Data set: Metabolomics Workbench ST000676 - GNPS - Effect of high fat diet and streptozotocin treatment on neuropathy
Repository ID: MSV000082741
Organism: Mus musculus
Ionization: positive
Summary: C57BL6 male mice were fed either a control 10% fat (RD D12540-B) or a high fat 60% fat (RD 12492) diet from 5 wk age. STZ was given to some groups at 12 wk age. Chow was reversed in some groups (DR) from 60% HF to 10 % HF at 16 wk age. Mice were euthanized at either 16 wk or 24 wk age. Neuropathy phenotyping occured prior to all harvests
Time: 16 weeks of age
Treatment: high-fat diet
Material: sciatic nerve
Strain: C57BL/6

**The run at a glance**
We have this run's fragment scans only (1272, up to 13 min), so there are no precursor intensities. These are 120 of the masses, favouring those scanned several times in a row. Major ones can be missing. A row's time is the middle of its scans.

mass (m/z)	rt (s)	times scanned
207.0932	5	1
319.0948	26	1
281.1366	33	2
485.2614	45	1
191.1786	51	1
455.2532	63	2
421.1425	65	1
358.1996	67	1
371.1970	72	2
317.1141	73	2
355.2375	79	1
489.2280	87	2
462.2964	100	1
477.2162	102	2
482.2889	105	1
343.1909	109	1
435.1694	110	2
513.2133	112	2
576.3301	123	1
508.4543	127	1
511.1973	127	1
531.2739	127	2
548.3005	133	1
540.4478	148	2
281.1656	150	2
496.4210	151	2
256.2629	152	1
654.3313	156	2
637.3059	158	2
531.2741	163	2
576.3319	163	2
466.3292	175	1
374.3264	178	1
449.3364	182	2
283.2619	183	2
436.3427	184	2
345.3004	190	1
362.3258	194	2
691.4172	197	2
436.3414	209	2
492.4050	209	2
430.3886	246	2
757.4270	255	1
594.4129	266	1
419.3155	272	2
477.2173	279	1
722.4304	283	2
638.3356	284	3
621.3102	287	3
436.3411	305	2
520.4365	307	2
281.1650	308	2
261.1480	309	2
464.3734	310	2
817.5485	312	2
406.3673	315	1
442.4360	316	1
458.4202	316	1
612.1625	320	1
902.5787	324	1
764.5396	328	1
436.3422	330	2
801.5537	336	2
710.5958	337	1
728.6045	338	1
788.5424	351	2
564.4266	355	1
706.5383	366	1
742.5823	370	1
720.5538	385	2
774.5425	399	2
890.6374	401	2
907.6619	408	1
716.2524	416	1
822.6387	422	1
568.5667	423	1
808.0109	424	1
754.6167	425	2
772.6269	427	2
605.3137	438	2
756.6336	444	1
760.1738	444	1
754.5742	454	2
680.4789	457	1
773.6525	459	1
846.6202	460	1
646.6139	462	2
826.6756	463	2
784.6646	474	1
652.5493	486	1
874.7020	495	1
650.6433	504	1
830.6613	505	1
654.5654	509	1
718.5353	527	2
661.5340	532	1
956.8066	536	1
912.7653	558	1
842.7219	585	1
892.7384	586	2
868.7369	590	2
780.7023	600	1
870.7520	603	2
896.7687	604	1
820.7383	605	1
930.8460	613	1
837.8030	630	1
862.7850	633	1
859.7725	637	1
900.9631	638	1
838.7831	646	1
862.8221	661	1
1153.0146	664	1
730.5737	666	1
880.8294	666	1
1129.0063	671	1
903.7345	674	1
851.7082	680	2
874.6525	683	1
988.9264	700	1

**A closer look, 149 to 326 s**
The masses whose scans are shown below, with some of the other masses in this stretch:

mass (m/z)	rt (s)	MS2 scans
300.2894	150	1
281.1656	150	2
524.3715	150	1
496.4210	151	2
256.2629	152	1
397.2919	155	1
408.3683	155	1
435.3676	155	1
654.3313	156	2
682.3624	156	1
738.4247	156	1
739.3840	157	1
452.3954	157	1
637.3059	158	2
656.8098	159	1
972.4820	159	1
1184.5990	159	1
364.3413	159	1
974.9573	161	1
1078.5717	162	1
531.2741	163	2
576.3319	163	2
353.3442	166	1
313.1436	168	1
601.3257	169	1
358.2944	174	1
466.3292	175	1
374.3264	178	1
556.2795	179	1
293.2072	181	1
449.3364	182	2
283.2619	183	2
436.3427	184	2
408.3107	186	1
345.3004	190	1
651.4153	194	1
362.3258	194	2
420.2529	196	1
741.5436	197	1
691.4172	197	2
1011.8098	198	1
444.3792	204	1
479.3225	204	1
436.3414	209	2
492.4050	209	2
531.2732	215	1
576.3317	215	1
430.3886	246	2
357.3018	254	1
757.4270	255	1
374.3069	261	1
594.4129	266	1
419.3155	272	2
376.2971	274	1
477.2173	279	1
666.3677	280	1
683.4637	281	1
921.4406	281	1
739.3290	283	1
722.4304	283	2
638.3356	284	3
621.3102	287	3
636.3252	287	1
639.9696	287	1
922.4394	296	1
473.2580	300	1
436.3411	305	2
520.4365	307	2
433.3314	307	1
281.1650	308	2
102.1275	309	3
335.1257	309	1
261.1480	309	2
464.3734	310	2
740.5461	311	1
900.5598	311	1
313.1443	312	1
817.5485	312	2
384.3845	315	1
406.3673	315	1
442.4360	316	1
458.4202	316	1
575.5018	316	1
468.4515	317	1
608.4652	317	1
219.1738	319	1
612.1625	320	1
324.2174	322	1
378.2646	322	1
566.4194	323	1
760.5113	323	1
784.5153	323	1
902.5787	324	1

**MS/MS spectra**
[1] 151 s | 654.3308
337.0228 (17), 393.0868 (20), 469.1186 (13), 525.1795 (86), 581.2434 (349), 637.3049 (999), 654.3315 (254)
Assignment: Tentatively CC(C)(C)c1ccc(OP2(=O)OCC3(CO2)COP(=O)(Oc2ccc(C(C)(C)C)cc2C(C)(C)C)OC3)c(C(C)(C)C)c1 (C33H50O8P2, [M+NH4]+). Estimated probability 0.63.
Annotated peaks: 654.3315 = C33H54NO8P2+ precursor; 637.3049 = C33H51O8P2+ loss of NH3; 581.2434 = C29H43O8P2+ loss of C4H11N; 525.1795 = C25H35O8P2+
Candidates for C33H50O8P2 [M+NH4]+, with the chance of each: CC(C)(C)c1ccc(OP2(=O)OCC3(CO2)COP(=O)(Oc2ccc(C(C)(C)C)cc2C(C)(C)C)OC3)c(C(C)(C)C)c1: 0.63; something else: 0.37

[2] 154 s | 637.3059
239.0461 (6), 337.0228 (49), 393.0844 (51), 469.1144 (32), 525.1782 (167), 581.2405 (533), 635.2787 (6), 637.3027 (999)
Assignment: Comes out with scan 1, and together they fit one molecule, C33H50O8P2, as [M+NH4]+ there and [M+H]+ here. So this ion is probably C33H51O8P2+.
Annotated peaks: 637.3027 = C33H51O8P2+ precursor; 581.2405 = C29H43O8P2+ loss of C4H8; 525.1782 = C25H35O8P2+; 469.1144 = C21H27O8P2+; 393.0844 = C15H23O8P2+; 337.0228 = C11H15O8P2+

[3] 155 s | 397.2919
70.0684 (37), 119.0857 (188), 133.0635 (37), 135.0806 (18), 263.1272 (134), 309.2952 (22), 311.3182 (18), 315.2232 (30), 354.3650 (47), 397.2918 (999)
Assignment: The ion is C21H42NaO5+. This ion alone may not settle the call.

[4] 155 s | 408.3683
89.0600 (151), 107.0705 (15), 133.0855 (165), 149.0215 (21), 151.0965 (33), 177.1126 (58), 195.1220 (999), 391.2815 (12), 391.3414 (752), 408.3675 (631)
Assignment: Tentatively 2-[2-[2-(2-tetradecoxyethoxy)ethoxy]ethoxy]ethanol, CCCCCCCCCCCCCCOCCOCCOCCOCCO or a related isomer (C22H46O5, [M+NH4]+). Estimated probability 0.51. Likely class: Organooxygen compounds.
Annotated peaks: 408.3675 = C22H50NO5+ precursor; 391.3414 = C22H47O5+ loss of NH3; 195.1220 = C8H19O5+

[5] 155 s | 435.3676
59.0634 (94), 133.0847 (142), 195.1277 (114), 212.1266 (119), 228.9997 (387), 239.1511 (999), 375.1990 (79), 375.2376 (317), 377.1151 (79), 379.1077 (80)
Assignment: C24H51O6+; most likely C24H50O6 as [M+H]+. No structure assigned.

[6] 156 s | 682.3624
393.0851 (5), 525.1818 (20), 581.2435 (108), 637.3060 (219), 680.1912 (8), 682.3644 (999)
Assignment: Candidate ion formulas, none certain: C31H56NO15+ 0.27. Precursor loses C2H7N to 637.3060.

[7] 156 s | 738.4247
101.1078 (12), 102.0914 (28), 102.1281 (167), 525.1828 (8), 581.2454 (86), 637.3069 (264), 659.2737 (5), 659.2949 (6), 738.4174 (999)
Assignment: Candidate ion formulas, none certain: C35H64NO15+ 0.31. Low-mass fragments fit 102.1281 C6H16N+.

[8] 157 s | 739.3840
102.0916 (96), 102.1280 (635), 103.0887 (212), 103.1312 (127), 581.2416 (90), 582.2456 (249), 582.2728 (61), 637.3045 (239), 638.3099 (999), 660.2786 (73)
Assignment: Low-mass fragments fit 102.1280 C6H16N+, 102.0916 C5H12NO+.

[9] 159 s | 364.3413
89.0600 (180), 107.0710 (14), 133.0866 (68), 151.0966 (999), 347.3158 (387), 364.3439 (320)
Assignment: [M+NH4]+ of C20H42O4; probably 2-[2-(2-tetradecoxyethoxy)ethoxy]ethanol, CCCCCCCCCCCCCCOCCOCCOCCO or a near isomer. Estimated probability 0.72. Likely class: Organooxygen compounds.
Annotated peaks: 364.3439 = C20H46NO4+ precursor; 347.3158 = C20H43O4+ loss of NH3; 151.0966 = C6H15O4+

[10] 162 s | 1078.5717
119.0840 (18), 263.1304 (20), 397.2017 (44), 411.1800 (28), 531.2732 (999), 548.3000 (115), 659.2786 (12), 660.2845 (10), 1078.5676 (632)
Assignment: Best ion formula, uncertain: C66H80NO12+. This ion alone may not settle the call. Some main peaks are unassigned, so the spectrum may be mixed.

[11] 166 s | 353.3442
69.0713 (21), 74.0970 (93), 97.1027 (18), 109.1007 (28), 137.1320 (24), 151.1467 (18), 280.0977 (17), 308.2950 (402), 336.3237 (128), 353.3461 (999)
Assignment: Low-mass fragments fit 137.1320 C10H17+, 109.1007 C8H13+, 74.0970 C4H12N+.

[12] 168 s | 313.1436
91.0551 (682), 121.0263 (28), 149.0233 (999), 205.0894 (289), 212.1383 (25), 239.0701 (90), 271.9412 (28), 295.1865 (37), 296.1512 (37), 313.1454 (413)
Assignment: [M+H]+ of C19H20O4; probably Benzyl butyl phthalate, CCCCOC(=O)c1ccccc1C(=O)OCc1ccccc1 or a near isomer. This scan alone may not settle the call. Estimated probability 0.84.
Annotated peaks: 313.1454 = C19H21O4+ precursor; 239.0701 = C15H11O3+ loss of C4H10O; 149.0233 = C8H5O3+

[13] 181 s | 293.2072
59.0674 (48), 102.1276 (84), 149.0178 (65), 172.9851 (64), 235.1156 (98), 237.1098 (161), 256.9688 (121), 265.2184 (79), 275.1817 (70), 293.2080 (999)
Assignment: Low-mass fragments fit 102.1276 C6H16N+.

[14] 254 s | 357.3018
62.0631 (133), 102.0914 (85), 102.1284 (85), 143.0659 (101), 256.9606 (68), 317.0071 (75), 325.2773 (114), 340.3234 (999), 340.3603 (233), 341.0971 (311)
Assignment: Low-mass fragments fit 102.1284 C6H16N+.

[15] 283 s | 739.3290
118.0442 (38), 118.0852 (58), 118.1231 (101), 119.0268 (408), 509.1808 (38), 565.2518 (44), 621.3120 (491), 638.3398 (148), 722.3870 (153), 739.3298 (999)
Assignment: Low-mass fragments fit 118.1231 C6H16NO+, 118.0852 C5H12NO2+.

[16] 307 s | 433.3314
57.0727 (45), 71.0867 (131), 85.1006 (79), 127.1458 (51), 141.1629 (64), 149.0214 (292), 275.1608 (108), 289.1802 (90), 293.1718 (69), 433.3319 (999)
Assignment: The ion is C27H45O4+. This scan alone may not settle the call.

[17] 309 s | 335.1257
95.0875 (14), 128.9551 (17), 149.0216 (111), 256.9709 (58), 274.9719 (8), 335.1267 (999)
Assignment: Tentatively Benzyl butyl phthalate, CCCCOC(=O)c1ccccc1C(=O)OCc1ccccc1 or a related isomer (C19H20O4, [M+Na]+). Estimated probability 0.69. Likely class: Benzene and substituted derivatives. This ion alone may not settle the call.
Annotated peaks: 335.1267 = C19H20NaO4+ precursor; 149.0216 = C6H6NaO3+

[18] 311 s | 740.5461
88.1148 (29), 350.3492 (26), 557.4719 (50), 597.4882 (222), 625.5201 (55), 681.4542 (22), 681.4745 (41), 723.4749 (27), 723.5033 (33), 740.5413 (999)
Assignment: Candidate ion formulas, none certain: C45H74NO7+ 0.43. Precursor loses C3H9N to 681.4745.

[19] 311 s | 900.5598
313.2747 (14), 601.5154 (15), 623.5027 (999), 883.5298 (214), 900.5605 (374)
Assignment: C47H83NO13P+; most likely C47H79O13P as [M+NH4]+. No structure assigned. Estimated probability 0.90.
Annotated peaks: 900.5605 = C47H83NO13P+ precursor; 883.5298 = C47H80O13P+ loss of NH3

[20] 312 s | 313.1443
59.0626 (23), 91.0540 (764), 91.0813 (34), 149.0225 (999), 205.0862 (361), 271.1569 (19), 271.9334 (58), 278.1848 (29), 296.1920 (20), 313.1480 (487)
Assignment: [M+H]+ of C19H20O4; probably Benzyl butyl phthalate, CCCCOC(=O)c1ccccc1C(=O)OCc1ccccc1 or a near isomer. Estimated probability 0.72. Likely class: Benzene and substituted derivatives.
Annotated peaks: 205.0862 = C12H13O3+; 149.0225 = C8H5O3+; 91.0540 = C7H7+

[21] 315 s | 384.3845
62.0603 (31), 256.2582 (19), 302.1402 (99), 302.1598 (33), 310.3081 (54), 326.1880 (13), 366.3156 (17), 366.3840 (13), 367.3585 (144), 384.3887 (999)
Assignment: Precursor loses NH3 to 367.3585. Low-mass fragments fit 62.0603 C2H8NO+.

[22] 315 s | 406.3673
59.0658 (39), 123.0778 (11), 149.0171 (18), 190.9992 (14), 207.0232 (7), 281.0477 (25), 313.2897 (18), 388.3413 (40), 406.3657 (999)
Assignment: Best ion formula, uncertain: C24H49NNaO2+. This ion alone may not settle the call.

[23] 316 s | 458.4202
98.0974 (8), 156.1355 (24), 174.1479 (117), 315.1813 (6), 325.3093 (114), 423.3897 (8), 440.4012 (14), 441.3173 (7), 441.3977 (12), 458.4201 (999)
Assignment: Best ion formula, uncertain: C27H56NO4+. This scan alone may not settle the call. Estimated probability 0.69.
Annotated peaks: 458.4201 = C27H56NO4+ precursor; 325.3093 = C21H41O2+; 174.1479 = C9H20NO2+

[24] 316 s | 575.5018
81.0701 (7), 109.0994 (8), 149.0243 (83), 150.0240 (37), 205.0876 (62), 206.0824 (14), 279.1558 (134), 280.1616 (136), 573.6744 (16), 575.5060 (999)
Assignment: Low-mass fragments fit 81.0701 C6H9+.

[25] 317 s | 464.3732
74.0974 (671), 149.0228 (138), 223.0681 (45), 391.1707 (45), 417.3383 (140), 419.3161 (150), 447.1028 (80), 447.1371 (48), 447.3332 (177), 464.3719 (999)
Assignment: Best ion formula, uncertain: C28H50NO4+. This scan alone may not settle the call.

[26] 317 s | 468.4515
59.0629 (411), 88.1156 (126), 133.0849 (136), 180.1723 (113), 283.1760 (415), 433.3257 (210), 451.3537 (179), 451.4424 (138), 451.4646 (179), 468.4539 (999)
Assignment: No confident match or formula.

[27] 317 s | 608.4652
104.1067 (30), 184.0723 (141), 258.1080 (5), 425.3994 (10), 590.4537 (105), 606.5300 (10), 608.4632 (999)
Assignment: lysophosphatidylcholine; LPC 24:0; C32H66NO7P; [M+H]+.
Annotated peaks: 608.4632 = C32H67NO7P+ precursor; 590.4537 = C32H65NO6P+ loss of H2O; 425.3994 = C27H53O3+; 184.0723 = C5H15NO4P+; 104.1067 = C5H14NO+

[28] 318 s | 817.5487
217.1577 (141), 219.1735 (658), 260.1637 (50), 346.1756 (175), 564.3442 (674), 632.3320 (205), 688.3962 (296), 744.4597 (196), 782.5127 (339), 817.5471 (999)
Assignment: C48H73N4O7+; most likely C48H69N3O7 as [M+NH4]+. No structure assigned. Estimated probability 0.74. Likely class: Benzene and substituted derivatives.
Annotated peaks: 817.5471 = C48H73N4O7+ precursor; 782.5127 = C48H68N3O6+ loss of H2O + NH3; 744.4597 = C44H62N3O7+ loss of C4H11N; 688.3962 = C40H54N3O7+; 632.3320 = C36H46N3O7+; 564.3442 = C33H46N3O5+; 346.1756 = C18H24N3O4+; 260.1637 = C16H22NO2+; 219.1735 = C15H23O+; 217.1577 = C15H21O+
Candidates for C48H69N3O7 [M+NH4]+, with the chance of each: CC(C)(C)c1cc(Cn2c(=O)n(Cc3cc(C(C)(C)C)c(O)c(C(C)(C)C)c3)c(=O)n(C(O)c3cc(C(C)(C)C)c(O)c(C(C)(C)C)c3)c2=O)cc(C(C)(C)C)c1O (in silico): 0.12; CC(C)(C)c1cc(Cn2c(=O)n(Cc3cc(C(C)(C)C)c(O)c(C(C)(C)C)c3)c(=O)n(Cc3cc(C(C)(C)C)c(O)c(C(C)(C)CO)c3)c2=O)cc(C(C)(C)C)c1O (in silico): 0.04; something else: 0.84

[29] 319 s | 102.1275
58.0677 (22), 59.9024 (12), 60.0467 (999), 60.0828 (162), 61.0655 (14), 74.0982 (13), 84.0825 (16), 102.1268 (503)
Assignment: Best ion formula, uncertain: C6H16N+.

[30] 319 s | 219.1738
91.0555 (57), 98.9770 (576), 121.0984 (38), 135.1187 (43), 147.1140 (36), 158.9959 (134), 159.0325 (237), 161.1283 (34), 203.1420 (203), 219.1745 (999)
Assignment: The ion is C15H23O+. This scan alone may not settle the call.

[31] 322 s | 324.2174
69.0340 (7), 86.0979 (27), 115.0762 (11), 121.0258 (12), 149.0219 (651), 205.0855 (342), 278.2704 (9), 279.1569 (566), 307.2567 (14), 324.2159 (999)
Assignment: Best ion formula, uncertain: C18H30NO4+. This scan alone may not settle the call.

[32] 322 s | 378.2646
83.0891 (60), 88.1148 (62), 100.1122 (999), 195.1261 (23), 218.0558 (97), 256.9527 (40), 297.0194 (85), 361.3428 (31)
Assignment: Candidate ion formulas, none certain: C22H36NO4+ 0.37. Low-mass fragments fit 100.1122 C6H14N+.

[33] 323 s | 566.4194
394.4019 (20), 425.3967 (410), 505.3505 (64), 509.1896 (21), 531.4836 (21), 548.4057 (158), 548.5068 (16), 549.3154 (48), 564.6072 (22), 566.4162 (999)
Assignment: Level 3: LPE 24:0 | C29H60NO7P | [M+H]+. The spectrum gives chain length, not branching or attachment site.
Annotated peaks: 566.4162 = C29H61NO7P+ precursor; 548.4057 = C29H59NO6P+ loss of H2O; 425.3967 = C27H53O3+; 394.4019 = C26H52NO+

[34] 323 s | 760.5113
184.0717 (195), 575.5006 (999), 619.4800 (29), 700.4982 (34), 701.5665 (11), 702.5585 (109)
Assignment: Level 3: PS 34:2 | C40H74NO10P | [M+H]+.
Annotated peaks: 575.5006 = C37H67O4+

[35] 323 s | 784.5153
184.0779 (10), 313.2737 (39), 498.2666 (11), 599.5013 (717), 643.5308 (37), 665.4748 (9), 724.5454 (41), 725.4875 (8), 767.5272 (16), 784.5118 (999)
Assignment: phosphatidylserine; PS 36:4; C42H74NO10P; [M+H]+. Only the total of carbons and double bonds is known.
Annotated peaks: 784.5118 = C42H75NO10P+ precursor; 643.5308 = C41H71O5+; 599.5013 = C39H67O4+; 313.2737 = C19H37O3+

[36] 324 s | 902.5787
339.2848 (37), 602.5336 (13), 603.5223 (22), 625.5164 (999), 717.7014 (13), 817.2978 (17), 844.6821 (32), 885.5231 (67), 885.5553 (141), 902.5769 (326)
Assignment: Lipid: PI 38:5 (C47H81O13P, [M+NH4]+).

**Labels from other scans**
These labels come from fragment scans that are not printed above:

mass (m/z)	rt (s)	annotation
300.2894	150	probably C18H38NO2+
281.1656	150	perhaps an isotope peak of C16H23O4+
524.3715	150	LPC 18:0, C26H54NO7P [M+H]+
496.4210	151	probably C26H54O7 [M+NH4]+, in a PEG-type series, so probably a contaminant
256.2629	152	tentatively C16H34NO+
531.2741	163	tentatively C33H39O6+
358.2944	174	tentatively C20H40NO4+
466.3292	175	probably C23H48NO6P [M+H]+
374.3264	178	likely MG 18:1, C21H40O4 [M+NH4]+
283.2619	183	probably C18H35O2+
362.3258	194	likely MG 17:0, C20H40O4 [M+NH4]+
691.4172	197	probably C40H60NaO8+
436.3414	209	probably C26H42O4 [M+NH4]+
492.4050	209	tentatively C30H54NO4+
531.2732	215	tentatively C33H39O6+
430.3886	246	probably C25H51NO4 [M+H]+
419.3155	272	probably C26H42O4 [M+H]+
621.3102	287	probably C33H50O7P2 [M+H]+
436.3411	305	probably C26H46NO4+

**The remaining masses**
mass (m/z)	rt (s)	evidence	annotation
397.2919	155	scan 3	probably C21H42NaO5+
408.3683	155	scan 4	tentatively 2-[2-[2-(2-tetradecoxyethoxy)ethoxy]ethoxy]ethanol or an isomer, C22H46O5 [M+NH4]+, usually a lab contaminant
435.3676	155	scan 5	probably C24H50O6 [M+H]+
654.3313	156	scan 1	tentatively CC(C)(C)c1ccc(OP2(=O)OCC3(CO2)COP(=O)(Oc2ccc(C(C)(C)C)cc2C(C)(C)C)OC3)c(C(C)(C)C)c1, C33H50O8P2 [M+NH4]+, usually a lab contaminant
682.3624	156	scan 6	unknown
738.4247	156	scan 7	unknown
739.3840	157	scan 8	unknown
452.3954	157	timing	probably [M+NH4]+ of the molecule that gives 435.3676 (C24H50O6)
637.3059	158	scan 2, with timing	probably [M+H]+ of the molecule that gives 654.3313 (C33H50O8P2), usually a lab contaminant
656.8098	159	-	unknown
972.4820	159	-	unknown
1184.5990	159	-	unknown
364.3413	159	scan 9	likely 2-[2-(2-tetradecoxyethoxy)ethoxy]ethanol or an isomer, C20H42O4 [M+NH4]+, usually a lab contaminant
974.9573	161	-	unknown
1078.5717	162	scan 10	tentatively C66H80NO12+ (the spectrum may be mixed)
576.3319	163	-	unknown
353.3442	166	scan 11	unknown
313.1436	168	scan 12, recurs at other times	likely Benzyl butyl phthalate or an isomer, C19H20O4 [M+H]+, usually a lab contaminant (perhaps background, or a peak's tail)
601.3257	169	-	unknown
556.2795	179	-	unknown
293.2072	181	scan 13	unknown
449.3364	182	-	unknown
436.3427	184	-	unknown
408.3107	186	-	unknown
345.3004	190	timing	probably [M+H]+ of the molecule that gives 362.3258 (likely MG 17:0)
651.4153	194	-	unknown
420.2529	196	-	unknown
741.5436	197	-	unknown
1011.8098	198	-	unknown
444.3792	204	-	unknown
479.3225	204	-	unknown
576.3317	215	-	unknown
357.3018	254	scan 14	unknown
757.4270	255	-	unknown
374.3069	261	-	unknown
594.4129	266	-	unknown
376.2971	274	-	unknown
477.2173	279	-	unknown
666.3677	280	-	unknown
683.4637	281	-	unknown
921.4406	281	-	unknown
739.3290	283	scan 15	unknown
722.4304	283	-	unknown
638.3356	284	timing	probably [M+NH4]+ of the molecule that gives 621.3102 (C33H50O7P2)
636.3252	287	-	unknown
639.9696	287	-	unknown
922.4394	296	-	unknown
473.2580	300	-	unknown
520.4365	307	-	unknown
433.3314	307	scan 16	probably C27H45O4+
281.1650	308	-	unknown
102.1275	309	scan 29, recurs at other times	tentatively C6H16N+ (perhaps background, or a peak's tail)
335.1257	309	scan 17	tentatively Benzyl butyl phthalate or an isomer, C19H20O4 [M+Na]+, usually a lab contaminant
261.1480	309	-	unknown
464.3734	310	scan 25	tentatively C28H50NO4+
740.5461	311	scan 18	unknown
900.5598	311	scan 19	probably C47H79O13P [M+NH4]+
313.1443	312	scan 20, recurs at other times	likely Benzyl butyl phthalate or an isomer, C19H20O4 [M+H]+, usually a lab contaminant (perhaps background, or a peak's tail)
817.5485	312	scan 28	probably C48H69N3O7 [M+NH4]+
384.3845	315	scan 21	unknown
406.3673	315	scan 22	tentatively C24H49NNaO2+
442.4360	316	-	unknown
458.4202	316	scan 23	tentatively C27H56NO4+
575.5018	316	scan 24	unknown
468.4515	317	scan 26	unknown
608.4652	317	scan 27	LPC 24:0, C32H66NO7P [M+H]+
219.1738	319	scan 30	probably C15H23O+
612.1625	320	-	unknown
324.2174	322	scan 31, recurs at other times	tentatively C18H30NO4+ (perhaps background, or a peak's tail)
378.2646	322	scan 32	unknown
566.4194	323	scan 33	LPE 24:0, C29H60NO7P [M+H]+
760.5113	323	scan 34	PS 34:2, C40H74NO10P [M+H]+
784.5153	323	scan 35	PS 36:4, C42H74NO10P [M+H]+
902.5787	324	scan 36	PI 38:5, C47H81O13P [M+NH4]+

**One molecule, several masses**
- At 155 s, 2 masses probably come from one molecule, C24H50O6: 435.3676 [M+H]+ and 452.3954 [M+NH4]+.
- At 156 s, 2 masses probably come from one molecule, tentatively CC(C)(C)c1ccc(OP2(=O)OCC3(CO2)COP(=O)(Oc2ccc(C(C)(C)C)cc2C(C)(C)C)OC3)c(C(C)(C)C)c1 (C33H50O8P2), usually a lab contaminant: 654.3313 [M+NH4]+ and 637.3059 [M+H]+.
- At 194 s, 2 masses probably come from one molecule, likely MG 17:0 (C20H40O4): 362.3258 [M+NH4]+ and 345.3004 [M+H]+.
- At 287 s, 2 masses probably come from one molecule, C33H50O7P2: 621.3102 [M+H]+ and 638.3356 [M+NH4]+.